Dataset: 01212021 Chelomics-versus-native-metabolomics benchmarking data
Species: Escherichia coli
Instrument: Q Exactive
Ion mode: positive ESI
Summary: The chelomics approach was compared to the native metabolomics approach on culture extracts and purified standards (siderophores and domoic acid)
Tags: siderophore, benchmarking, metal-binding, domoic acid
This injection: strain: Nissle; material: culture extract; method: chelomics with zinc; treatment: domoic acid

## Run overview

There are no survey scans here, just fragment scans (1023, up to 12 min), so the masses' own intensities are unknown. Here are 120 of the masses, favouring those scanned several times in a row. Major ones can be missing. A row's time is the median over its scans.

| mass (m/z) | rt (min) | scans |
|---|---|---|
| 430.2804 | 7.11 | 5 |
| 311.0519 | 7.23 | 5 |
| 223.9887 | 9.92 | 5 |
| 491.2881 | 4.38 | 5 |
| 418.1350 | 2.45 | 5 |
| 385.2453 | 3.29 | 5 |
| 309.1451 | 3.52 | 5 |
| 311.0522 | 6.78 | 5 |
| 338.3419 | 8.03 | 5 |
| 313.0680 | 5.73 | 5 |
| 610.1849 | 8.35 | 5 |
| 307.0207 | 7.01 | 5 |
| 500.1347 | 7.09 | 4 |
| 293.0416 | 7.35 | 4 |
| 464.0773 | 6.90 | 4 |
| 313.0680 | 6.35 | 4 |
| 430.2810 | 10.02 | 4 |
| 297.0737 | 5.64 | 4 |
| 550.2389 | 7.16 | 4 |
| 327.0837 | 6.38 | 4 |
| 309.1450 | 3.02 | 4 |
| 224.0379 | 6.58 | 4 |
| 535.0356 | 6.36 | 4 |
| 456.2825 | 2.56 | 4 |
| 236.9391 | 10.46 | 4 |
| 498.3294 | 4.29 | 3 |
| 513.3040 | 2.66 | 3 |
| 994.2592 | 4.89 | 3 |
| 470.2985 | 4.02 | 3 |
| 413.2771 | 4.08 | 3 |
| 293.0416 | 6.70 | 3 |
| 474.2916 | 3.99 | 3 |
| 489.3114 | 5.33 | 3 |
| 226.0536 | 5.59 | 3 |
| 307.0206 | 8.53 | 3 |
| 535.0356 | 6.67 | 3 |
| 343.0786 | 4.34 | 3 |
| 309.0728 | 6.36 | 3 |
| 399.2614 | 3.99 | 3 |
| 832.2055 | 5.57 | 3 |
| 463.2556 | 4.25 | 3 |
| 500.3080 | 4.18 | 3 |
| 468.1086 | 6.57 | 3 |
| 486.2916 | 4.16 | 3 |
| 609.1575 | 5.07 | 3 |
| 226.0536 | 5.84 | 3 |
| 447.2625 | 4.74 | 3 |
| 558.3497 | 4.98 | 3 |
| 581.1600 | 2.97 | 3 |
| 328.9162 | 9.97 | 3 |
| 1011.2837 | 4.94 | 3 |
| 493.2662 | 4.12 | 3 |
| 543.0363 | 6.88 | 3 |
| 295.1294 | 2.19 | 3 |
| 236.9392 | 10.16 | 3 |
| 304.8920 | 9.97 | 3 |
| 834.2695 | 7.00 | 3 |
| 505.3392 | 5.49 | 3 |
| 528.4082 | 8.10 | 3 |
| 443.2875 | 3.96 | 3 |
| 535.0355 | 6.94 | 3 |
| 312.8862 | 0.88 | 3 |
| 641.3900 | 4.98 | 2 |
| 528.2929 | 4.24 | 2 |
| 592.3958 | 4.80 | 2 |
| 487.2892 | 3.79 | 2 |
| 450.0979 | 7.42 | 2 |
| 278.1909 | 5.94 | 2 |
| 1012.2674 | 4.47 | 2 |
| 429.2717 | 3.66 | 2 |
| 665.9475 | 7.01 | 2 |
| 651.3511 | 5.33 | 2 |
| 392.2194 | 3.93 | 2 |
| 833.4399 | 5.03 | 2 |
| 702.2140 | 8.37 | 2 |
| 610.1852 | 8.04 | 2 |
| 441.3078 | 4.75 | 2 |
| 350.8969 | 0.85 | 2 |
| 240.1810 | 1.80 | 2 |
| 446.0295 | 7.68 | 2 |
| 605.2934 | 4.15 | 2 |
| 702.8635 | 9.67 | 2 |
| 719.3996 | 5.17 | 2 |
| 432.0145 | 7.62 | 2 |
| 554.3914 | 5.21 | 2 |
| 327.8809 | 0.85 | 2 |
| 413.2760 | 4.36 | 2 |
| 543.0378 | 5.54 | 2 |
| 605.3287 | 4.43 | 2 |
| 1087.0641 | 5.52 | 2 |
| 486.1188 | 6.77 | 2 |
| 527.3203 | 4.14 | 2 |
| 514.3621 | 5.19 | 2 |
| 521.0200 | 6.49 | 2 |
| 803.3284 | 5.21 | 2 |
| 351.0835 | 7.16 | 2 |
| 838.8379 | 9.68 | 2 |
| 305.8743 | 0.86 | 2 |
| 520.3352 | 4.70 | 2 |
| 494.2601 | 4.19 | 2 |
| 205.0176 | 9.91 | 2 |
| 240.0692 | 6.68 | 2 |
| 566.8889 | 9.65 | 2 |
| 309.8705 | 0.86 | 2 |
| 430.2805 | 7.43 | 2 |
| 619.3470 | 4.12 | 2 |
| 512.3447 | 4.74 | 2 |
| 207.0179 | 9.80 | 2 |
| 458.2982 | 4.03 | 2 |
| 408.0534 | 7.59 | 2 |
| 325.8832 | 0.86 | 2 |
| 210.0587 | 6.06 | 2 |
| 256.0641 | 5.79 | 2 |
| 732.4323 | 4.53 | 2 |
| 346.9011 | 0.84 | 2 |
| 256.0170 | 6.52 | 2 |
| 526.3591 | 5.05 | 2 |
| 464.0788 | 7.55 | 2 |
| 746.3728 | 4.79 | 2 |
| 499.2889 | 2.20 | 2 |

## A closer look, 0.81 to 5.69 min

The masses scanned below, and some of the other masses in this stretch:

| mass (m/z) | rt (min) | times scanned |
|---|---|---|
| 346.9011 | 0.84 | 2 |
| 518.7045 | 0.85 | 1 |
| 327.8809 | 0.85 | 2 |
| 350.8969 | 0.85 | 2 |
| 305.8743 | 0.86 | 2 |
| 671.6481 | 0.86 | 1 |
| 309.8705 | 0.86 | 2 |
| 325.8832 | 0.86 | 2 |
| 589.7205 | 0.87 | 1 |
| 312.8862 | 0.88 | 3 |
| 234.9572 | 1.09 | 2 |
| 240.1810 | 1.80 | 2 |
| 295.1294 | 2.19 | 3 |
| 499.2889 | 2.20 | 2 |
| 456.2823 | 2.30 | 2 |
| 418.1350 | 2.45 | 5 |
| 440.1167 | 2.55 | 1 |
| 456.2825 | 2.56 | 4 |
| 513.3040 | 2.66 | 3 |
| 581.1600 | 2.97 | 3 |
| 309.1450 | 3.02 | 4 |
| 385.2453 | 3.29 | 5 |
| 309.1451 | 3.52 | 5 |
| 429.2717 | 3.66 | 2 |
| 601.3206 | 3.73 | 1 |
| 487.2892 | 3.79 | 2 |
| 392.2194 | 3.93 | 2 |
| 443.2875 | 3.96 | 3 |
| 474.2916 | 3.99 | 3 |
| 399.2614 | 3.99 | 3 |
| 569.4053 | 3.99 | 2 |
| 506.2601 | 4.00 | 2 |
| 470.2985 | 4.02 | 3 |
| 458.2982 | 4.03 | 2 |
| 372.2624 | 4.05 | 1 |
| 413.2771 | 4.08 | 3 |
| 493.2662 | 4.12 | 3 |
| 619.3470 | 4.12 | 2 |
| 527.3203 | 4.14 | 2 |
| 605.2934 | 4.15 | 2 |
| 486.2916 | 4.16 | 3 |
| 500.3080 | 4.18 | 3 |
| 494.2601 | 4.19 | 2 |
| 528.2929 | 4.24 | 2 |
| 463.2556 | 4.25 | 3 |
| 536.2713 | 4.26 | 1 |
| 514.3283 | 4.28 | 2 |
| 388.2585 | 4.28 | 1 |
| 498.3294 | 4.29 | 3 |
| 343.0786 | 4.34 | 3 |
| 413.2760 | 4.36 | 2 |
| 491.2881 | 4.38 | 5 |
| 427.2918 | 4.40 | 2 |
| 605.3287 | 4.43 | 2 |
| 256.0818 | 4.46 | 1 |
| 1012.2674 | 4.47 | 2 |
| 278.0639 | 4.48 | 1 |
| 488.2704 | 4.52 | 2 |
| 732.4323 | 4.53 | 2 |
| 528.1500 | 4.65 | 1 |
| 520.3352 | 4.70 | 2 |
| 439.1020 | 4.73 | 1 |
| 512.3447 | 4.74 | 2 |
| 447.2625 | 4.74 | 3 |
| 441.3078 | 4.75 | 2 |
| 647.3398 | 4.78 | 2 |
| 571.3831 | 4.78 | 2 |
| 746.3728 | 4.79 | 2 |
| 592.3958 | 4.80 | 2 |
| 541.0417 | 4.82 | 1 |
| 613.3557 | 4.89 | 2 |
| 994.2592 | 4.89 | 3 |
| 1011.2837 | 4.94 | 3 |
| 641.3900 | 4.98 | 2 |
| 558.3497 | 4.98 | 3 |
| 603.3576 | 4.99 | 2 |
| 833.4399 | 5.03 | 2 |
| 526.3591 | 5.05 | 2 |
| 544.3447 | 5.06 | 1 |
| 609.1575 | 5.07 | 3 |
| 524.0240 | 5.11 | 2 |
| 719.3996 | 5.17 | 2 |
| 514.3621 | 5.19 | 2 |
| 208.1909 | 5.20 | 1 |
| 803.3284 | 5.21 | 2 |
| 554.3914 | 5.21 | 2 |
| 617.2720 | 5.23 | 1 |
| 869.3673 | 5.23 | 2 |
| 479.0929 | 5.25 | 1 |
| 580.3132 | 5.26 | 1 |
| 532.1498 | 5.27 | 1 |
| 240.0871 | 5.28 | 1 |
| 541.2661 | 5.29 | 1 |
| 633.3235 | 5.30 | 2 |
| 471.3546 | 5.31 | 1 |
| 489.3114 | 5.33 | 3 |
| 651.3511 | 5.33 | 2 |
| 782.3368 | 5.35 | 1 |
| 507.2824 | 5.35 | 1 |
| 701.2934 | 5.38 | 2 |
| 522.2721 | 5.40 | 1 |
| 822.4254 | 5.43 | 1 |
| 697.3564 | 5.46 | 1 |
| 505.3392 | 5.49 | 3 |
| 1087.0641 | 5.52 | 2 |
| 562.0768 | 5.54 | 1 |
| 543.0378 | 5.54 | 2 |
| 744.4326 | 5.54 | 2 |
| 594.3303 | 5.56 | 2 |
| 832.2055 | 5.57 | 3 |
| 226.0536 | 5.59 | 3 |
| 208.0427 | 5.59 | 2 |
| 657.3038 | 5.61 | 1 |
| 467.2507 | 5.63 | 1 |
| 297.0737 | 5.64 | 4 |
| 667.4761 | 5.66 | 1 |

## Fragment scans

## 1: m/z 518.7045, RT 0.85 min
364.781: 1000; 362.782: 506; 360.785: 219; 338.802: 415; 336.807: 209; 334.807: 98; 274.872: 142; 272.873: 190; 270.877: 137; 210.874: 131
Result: Reads as inorganic or metal-containing ion. Estimated probability 0.80.

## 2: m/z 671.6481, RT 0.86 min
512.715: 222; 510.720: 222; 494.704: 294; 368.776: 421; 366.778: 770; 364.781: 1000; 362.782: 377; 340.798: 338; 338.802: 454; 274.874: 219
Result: Reads as inorganic or metal-containing ion. Estimated probability 0.80.

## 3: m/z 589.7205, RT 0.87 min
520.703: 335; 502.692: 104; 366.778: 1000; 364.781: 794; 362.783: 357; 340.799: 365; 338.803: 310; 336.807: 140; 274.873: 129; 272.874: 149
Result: Reads as inorganic or metal-containing ion. Estimated probability 0.65.

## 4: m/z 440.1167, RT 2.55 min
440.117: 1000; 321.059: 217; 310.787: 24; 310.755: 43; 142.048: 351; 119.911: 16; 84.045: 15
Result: Best ion formula, uncertain: C17H23NNaO11+. Estimated probability 0.84.

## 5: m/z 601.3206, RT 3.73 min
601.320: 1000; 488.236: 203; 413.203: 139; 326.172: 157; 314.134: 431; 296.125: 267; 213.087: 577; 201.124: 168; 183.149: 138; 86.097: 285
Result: By mass alone: 86.097 C5H12N+. No confident formula. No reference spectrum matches.

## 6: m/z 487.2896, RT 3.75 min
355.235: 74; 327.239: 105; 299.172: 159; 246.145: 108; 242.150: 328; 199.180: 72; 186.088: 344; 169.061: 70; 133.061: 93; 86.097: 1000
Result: Ion C21H39N6O7+, likely [M+H]+ of C21H38N6O7; structure open. Estimated probability 0.88.

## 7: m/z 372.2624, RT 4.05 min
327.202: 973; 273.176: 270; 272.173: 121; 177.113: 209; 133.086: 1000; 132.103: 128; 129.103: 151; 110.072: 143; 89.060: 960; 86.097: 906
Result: Best ion formula, uncertain: C16H38NO8+. Estimated probability 0.87. Likely class: Organooxygen compounds.

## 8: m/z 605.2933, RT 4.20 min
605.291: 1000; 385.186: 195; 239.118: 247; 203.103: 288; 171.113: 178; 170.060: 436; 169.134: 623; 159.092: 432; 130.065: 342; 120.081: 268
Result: Ion C28H41N6O9+, likely [M+H]+ of C28H40N6O9; structure open. Estimated probability 0.88.
Ranked candidates for C28H40N6O9 [M+H]+: CC(O)C(NC(=O)C(NC(=O)C(NC(=O)C1CCCN1C(=O)C(N)Cc1c[nH]c2ccccc12)C(C)O)C(C)O)C(=O)O (in silico), p=21% | something else, p=79%

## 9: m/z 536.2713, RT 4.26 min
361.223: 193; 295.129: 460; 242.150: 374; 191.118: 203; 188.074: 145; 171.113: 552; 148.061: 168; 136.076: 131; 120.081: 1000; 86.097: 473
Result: Best ion formula, uncertain: C25H38N5O8+. Estimated probability 0.80.

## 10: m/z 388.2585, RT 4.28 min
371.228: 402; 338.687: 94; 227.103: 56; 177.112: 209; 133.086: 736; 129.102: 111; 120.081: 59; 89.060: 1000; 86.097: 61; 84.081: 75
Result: By mass alone: 133.086 C6H13O3+, 129.102 C6H13N2O+, 89.060 C4H9O2+, 86.097 C5H12N+, 84.081 C5H10N+. No confident formula. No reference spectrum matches.

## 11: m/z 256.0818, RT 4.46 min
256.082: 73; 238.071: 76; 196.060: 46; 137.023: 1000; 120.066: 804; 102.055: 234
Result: Tentatively methyl 2-[(2,3-dihydroxybenzoyl)amino]-3-hydroxypropanoate, COC(=O)C(CO)NC(=O)c1cccc(O)c1O or a related isomer (C11H13NO6, [M+H]+). Estimated probability 0.68. Likely class: Benzene and substituted derivatives.
Ranked candidates for C11H13NO6 [M+H]+: methyl 2-[(2,3-dihydroxybenzoyl)amino]-3-hydroxypropanoate, COC(=O)C(CO)NC(=O)c1cccc(O)c1O, p=30% | methyl 3-[(2,3-dihydroxybenzoyl)amino]-2-hydroxypropanoate, COC(=O)C(O)CNC(=O)c1cccc(O)c1O, p=5% | methyl 2-[(2,6-dihydroxybenzoyl)amino]-3-hydroxypropanoate, COC(=O)C(CO)NC(=O)c1c(O)cccc1O, p=4% | something else, p=61%

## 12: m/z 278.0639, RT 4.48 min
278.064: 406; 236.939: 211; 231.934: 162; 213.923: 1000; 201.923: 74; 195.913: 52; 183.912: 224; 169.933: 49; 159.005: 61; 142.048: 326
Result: Appears at about the same time as scan 11, and together they fit one molecule, C11H13NO6, as [M+H]+ there and [M+Na]+ here. The ion is then C11H13NNaO6+.

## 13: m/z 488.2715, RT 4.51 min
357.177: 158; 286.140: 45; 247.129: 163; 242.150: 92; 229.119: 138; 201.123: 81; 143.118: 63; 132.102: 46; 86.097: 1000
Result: By mass alone: 143.118 C7H15N2O+, 86.097 C5H12N+. Candidate ion formulas, none certain: C21H38N5O8+ 0.41. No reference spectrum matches.

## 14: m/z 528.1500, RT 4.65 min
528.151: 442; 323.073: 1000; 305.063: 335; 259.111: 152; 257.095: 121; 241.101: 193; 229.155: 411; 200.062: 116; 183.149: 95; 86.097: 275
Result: By mass alone: 86.097 C5H12N+. No confident formula. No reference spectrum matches.

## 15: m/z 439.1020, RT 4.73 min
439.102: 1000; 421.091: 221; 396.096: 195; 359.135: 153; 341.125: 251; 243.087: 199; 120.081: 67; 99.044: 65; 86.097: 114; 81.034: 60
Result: Precursor loses H2O to 421.091, HNCO to 396.096, HPO3 to 359.135, H3PO4 to 341.125. Ion C17H20N4O8P+, likely [M+H]+ of C17H19N4O8P; structure open. Estimated probability 0.88.
Ranked candidates: Cc1cc2nc3c(O)nc(=O)nc-3n(CC(O)C(O)C3COP(=O)(O)O3)c2cc1C as [M+H]+, p=16% | flavin mononucleotide, Cc1cc2nc3c(O)nc(=O)nc-3n(CC(O)C(O)C(O)COP(=O)(O)O)c2cc1C as [M+H-H2O]+, p=4% | something else, p=80%

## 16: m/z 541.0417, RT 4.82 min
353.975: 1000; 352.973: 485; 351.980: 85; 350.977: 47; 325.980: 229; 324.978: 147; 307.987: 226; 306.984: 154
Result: Reads as inorganic or metal-containing ion. Estimated probability 0.65.

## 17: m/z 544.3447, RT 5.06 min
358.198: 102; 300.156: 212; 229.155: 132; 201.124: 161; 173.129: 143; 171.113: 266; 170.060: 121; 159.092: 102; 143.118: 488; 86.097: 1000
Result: By mass alone: 173.129 C8H17N2O2+, 159.092 C10H11N2+, 143.118 C7H15N2O+, 86.097 C5H12N+. No confident formula. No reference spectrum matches.

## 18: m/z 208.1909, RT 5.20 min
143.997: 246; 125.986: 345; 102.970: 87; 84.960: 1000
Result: Best ion formula, uncertain: C10H26NO3+. This spectrum alone may not be enough to confirm it. Some main peaks are unassigned, so the spectrum may be mixed.

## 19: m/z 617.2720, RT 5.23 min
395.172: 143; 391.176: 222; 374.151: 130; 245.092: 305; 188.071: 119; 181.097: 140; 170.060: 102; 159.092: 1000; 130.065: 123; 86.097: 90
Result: Ion C32H37N6O7+, likely [M+H]+ of C32H36N6O7; structure open. Estimated probability 1.00.
Ranked candidates for C32H36N6O7 [M+H]+: NC(CCC(=O)O)C(=O)N1CCCC1C(=O)NC(Cc1c[nH]c2ccccc12)C(=O)NC(Cc1c[nH]c2ccccc12)C(=O)O (in silico), p=17% | something else, p=83%

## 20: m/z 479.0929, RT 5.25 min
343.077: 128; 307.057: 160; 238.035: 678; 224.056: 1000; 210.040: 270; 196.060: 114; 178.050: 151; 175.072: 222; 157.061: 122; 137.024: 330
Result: Ion C20H19N2O12+, likely [M+H]+ of C20H18N2O12; structure open. Estimated probability 0.96.

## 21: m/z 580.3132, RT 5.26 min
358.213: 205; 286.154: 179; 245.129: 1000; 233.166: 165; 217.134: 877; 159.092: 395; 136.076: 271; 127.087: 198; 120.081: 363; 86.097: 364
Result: Ion C31H42N5O6+, likely [M+H]+ of C31H41N5O6; structure open. Estimated probability 0.96.

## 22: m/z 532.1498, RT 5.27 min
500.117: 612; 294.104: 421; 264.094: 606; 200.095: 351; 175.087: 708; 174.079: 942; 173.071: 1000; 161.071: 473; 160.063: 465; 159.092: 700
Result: By mass alone: 159.092 C10H11N2+. Candidate ion formulas, none certain: C23H26N5O8S+ 0.08. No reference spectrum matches.

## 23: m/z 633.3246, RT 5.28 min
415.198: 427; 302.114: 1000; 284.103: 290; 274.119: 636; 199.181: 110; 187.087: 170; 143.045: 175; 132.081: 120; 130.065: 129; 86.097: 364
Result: Ion C30H45N6O9+, likely [M+H]+ of C30H44N6O9; structure open. Estimated probability 0.93.

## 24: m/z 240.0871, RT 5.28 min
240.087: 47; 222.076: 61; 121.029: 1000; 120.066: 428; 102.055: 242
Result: Ion C11H14NO5+, likely [M+H]+ of C11H13NO5; structure open. Estimated probability 0.99.
Ranked candidates for C11H13NO5 [M+H]+: methyl (2S)-3-hydroxy-2-[(2-hydroxybenzoyl)amino]propanoate, COC(=O)C(CO)NC(=O)c1ccccc1O (in silico), p=10% | something else, p=90%

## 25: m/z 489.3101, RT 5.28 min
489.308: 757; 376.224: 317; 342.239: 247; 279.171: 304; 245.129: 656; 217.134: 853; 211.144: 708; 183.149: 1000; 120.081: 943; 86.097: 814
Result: Ion C26H41N4O5+, likely [M+H]+ of C26H40N4O5; structure open. Estimated probability 0.99.

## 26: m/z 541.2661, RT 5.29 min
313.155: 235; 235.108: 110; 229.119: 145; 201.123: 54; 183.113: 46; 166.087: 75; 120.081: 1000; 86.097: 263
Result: Ion C28H37N4O7+, likely [M+H]+ of C28H36N4O7; structure open. Estimated probability 1.00. Likely class: Polypeptides.
Ranked candidates for C28H36N4O7 [M+H]+: CC(C)CC(N)C(=O)NC(CC(=O)O)C(=O)NC(Cc1ccccc1)C(=O)NC(Cc1ccccc1)C(=O)O (in silico), p=16% | something else, p=84%

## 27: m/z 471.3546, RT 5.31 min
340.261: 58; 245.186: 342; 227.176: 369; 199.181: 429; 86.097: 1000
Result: Ion C24H47N4O5+, likely [M+H]+ of C24H46N4O5; structure open. Estimated probability 0.99.

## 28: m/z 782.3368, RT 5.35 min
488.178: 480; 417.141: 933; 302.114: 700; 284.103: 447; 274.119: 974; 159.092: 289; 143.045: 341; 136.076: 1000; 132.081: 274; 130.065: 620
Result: Ion C37H48N7O12+, likely [M+H]+ of C37H47N7O12; structure open. Estimated probability 0.99. Likely class: Polypeptides.

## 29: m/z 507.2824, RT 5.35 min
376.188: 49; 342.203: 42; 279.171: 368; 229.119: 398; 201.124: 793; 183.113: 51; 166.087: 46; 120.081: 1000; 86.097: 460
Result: Ion C25H39N4O7+, likely [M+H]+ of C25H38N4O7; structure open. Estimated probability 0.99.

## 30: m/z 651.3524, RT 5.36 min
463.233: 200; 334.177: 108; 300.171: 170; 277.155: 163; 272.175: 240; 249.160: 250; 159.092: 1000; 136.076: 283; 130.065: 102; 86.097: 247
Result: Ion C34H47N6O7+, likely [M+H]+ of C34H46N6O7; structure open. Estimated probability 0.99.

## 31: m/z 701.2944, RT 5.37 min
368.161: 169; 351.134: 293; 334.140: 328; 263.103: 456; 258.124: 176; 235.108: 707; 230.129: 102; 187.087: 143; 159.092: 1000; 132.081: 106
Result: Ion C36H41N6O9+, likely [M+H]+ of C36H40N6O9; structure open. Estimated probability 1.00. Likely class: Polypeptides.
Ranked candidates for C36H40N6O9 [M+H]+: CC(NC(=O)C(Cc1ccccc1)NC(=O)C(N)CC(=O)O)C(=O)NC(Cc1c[nH]c2ccccc12)C(=O)NC(Cc1ccc(O)cc1)C(=O)O (in silico), p=22% | something else, p=78%

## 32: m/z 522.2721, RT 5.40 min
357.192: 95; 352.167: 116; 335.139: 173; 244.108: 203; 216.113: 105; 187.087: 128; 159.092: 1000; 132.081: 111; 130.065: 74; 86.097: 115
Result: Ion C28H36N5O5+, likely [M+H]+ of C28H35N5O5; structure open. Estimated probability 0.99.
Ranked candidates for C28H35N5O5 [M+H]+: CC(C)CC(N)C(=O)NCC(=O)NC(Cc1c[nH]c2ccccc12)C(=O)NC(Cc1ccccc1)C(=O)O (in silico), p=15% | something else, p=85%

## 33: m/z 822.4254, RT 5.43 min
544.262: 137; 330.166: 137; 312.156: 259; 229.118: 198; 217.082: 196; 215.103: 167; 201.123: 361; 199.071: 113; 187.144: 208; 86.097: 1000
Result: Ion C38H60N7O13+, likely [M+H]+ of C38H59N7O13; structure open. Estimated probability 0.98.

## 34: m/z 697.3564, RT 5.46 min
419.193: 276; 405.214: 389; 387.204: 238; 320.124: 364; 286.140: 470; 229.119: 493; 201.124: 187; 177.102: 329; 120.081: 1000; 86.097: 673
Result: Ion C35H49N6O9+, likely [M+H]+ of C35H48N6O9; structure open. Estimated probability 0.99.

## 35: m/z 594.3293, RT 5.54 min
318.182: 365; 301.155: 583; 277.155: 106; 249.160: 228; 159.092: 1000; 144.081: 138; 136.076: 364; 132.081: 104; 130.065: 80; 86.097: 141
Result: Ion C32H44N5O6+, likely [M+H]+ of C32H43N5O6; structure open. Estimated probability 0.99.
Ranked candidates for C32H43N5O6 [M+H]+: CC(C)CC(NC(=O)C(Cc1c[nH]c2ccccc12)NC(=O)C(CC(C)C)NC(=O)C(N)Cc1ccc(O)cc1)C(=O)O (in silico), p=6% | CCC(C)C(NC(=O)C(Cc1c[nH]c2ccccc12)NC(=O)C(CC(C)C)NC(=O)C(N)Cc1ccc(O)cc1)C(=O)O (in silico), p=4% | something else, p=90%

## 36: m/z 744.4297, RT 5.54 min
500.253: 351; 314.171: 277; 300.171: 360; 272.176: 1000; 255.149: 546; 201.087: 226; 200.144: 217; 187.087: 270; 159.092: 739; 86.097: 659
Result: Ion C37H58N7O9+, likely [M+H]+ of C37H57N7O9; structure open. Estimated probability 0.82.

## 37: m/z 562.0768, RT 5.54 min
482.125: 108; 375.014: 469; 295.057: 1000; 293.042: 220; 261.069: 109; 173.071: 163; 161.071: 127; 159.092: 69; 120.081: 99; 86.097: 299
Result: By mass alone: 159.092 C10H11N2+, 120.081 C8H10N+, 86.097 C5H12N+. No confident formula. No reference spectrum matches.

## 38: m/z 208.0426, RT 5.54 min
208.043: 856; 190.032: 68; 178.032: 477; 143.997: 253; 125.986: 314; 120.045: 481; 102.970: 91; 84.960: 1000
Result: Precursor loses CH2O to 178.032. Ion C10H10NO2S+, likely [M+H]+ of C10H9NO2S; structure open.

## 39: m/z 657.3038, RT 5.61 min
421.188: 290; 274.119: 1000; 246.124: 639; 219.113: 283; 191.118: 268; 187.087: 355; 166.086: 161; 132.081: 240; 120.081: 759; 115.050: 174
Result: Ion C35H41N6O7+, likely [M+H]+ of C35H40N6O7; structure open. Estimated probability 1.00.
Ranked candidates for C35H40N6O7 [M+H]+: CC(NC(=O)C(Cc1ccccc1)NC(=O)C(Cc1c[nH]c2ccccc12)NC(=O)C(N)CO)C(=O)NC(Cc1ccccc1)C(=O)O (in silico), p=20% | something else, p=80%

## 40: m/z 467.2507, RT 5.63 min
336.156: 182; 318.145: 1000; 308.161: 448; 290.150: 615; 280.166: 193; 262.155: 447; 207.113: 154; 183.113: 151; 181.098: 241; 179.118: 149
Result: Ion formula C22H35N4O7+; adduct and structure open. Estimated probability 0.94.

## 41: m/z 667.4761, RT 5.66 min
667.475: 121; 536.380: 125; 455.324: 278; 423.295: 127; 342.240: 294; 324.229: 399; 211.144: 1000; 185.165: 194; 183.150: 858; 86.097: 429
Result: Ion C34H63N6O7+, likely [M+H]+ of C34H62N6O7; structure open. Estimated probability 0.99.

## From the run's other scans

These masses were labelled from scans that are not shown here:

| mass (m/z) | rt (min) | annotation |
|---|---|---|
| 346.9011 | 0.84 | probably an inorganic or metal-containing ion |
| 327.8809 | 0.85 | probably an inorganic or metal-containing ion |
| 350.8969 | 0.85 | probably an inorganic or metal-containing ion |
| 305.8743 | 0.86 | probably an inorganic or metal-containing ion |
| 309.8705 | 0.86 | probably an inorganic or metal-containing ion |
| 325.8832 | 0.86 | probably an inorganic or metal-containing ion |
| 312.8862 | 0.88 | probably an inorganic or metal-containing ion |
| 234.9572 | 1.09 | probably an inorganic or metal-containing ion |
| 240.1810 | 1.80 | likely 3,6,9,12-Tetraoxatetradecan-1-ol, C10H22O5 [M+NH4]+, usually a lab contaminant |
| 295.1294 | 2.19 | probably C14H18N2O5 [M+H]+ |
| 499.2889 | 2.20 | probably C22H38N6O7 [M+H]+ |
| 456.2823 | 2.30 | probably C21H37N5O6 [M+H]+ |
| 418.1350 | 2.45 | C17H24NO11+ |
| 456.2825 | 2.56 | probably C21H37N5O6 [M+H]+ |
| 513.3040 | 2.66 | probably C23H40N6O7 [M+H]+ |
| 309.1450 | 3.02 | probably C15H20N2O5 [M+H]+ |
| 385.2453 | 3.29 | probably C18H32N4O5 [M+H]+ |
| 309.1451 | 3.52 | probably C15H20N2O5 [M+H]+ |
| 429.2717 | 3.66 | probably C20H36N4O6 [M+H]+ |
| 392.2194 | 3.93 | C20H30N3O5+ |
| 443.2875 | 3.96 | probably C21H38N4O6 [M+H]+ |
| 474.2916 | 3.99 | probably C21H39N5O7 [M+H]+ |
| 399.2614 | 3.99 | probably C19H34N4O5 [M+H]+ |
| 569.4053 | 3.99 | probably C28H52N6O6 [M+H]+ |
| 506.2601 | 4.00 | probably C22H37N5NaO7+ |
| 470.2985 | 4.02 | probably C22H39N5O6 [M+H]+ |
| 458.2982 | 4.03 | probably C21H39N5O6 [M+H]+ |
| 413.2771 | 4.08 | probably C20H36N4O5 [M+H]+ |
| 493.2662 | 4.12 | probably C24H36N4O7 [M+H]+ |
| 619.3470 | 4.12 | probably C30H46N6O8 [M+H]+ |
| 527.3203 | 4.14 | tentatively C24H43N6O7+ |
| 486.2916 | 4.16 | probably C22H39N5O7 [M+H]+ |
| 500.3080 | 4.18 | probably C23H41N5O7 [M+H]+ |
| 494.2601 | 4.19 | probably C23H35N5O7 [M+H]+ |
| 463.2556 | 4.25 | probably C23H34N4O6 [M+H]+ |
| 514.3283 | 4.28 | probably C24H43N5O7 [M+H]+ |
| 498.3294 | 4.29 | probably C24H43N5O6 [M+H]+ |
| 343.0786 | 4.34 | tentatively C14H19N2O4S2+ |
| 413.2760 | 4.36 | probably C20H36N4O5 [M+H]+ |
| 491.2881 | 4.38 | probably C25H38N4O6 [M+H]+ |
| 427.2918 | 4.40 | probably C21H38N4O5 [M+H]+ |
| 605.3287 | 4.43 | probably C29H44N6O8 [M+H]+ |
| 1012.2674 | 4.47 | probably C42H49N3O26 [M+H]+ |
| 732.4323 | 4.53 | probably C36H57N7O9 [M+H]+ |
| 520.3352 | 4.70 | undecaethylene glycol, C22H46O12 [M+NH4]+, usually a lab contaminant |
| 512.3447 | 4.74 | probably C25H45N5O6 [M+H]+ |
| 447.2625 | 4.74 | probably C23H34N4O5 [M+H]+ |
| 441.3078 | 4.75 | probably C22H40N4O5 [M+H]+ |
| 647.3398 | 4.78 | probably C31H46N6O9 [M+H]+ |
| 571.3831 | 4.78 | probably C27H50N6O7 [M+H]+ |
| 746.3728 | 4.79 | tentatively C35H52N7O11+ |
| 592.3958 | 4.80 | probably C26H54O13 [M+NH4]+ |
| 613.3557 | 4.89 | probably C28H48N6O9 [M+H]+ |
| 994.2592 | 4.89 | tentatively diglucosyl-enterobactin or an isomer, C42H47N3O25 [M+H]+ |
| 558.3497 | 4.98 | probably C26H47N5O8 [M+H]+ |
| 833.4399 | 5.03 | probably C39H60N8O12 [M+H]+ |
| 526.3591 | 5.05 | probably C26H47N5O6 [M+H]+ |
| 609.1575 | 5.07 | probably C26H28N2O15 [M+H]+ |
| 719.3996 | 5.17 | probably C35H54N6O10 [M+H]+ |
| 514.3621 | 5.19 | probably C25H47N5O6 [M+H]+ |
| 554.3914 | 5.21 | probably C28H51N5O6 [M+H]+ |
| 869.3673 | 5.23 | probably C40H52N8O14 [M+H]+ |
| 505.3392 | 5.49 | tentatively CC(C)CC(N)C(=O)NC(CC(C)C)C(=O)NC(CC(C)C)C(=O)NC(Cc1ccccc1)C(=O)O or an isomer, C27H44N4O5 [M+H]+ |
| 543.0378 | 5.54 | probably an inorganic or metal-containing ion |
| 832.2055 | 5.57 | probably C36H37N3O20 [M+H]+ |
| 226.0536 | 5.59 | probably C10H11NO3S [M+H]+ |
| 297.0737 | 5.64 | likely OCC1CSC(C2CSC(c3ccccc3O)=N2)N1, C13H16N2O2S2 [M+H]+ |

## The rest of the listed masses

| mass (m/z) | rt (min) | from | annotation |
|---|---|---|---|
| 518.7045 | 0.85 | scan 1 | probably an inorganic or metal-containing ion |
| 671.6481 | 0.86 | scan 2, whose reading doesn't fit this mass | unassigned |
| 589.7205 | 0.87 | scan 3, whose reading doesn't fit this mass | unassigned |
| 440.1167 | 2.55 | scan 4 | tentatively C17H23NNaO11+ |
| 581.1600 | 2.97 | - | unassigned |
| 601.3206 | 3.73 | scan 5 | unassigned |
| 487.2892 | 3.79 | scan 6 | probably C21H38N6O7 [M+H]+ |
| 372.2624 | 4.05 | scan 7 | tentatively C16H38NO8+ |
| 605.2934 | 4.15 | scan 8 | probably C28H40N6O9 [M+H]+ |
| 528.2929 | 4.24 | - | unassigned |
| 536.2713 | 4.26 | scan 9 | tentatively C25H38N5O8+ |
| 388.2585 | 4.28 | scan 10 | unassigned |
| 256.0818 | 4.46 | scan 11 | tentatively methyl 2-[(2,3-dihydroxybenzoyl)amino]-3-hydroxypropanoate or an isomer, C11H13NO6 [M+H]+ |
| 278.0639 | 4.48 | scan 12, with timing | probably [M+Na]+ of the molecule that gives 256.0818 (C11H13NO6) |
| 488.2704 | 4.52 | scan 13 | unassigned |
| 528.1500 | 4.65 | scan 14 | unassigned |
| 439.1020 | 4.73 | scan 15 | probably C17H19N4O8P [M+H]+ |
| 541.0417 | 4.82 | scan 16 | probably an inorganic or metal-containing ion |
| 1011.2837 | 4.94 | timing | probably [M+NH4]+ of the molecule that gives 994.2592 (tentatively diglucosyl-enterobactin or an isomer) |
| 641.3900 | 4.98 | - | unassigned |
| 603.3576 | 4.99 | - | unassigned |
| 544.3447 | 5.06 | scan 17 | unassigned |
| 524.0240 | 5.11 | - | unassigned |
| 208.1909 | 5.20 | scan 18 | tentatively C10H26NO3+ (the spectrum may be mixed) |
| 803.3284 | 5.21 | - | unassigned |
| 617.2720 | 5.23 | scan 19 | probably C32H36N6O7 [M+H]+ |
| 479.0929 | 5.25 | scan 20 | probably C20H18N2O12 [M+H]+ |
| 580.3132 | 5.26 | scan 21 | probably C31H41N5O6 [M+H]+ |
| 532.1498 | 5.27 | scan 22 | unassigned |
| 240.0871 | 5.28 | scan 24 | probably C11H13NO5 [M+H]+ |
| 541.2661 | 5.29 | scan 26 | probably C28H36N4O7 [M+H]+ |
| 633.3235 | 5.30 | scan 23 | probably C30H44N6O9 [M+H]+ |
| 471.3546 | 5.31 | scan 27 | probably C24H46N4O5 [M+H]+ |
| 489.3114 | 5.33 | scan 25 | probably C26H40N4O5 [M+H]+ |
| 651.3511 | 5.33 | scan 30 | probably C34H46N6O7 [M+H]+ |
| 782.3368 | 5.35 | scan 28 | probably C37H47N7O12 [M+H]+ |
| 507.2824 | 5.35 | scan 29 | probably C25H38N4O7 [M+H]+ |
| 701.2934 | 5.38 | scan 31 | probably C36H40N6O9 [M+H]+ |
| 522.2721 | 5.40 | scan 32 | probably C28H35N5O5 [M+H]+ |
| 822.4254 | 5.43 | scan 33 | probably C38H59N7O13 [M+H]+ |
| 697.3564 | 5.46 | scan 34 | probably C35H48N6O9 [M+H]+ |
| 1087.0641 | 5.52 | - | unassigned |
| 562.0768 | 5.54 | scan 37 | unassigned |
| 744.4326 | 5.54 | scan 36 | probably C37H57N7O9 [M+H]+ |
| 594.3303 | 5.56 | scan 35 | probably C32H43N5O6 [M+H]+ |
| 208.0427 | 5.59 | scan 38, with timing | probably [M+H-H2O]+ of the molecule that gives 226.0536 (C10H11NO3S) |
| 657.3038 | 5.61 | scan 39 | probably C35H40N6O7 [M+H]+ |
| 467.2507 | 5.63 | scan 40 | C22H35N4O7+ |
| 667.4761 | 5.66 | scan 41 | probably C34H62N6O7 [M+H]+ |

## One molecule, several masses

- At 4.46 min, 2 masses probably come from one molecule, tentatively methyl 2-[(2,3-dihydroxybenzoyl)amino]-3-hydroxypropanoate or an isomer (C11H13NO6): 256.0818 [M+H]+ and 278.0639 [M+Na]+.
- At 4.89 min, 2 masses probably come from one molecule, tentatively diglucosyl-enterobactin or an isomer (C42H47N3O25): 994.2592 [M+H]+ and 1011.2837 [M+NH4]+.
- At 5.59 min, 2 masses probably come from one molecule, C10H11NO3S: 226.0536 [M+H]+ and 208.0427 [M+H-H2O]+.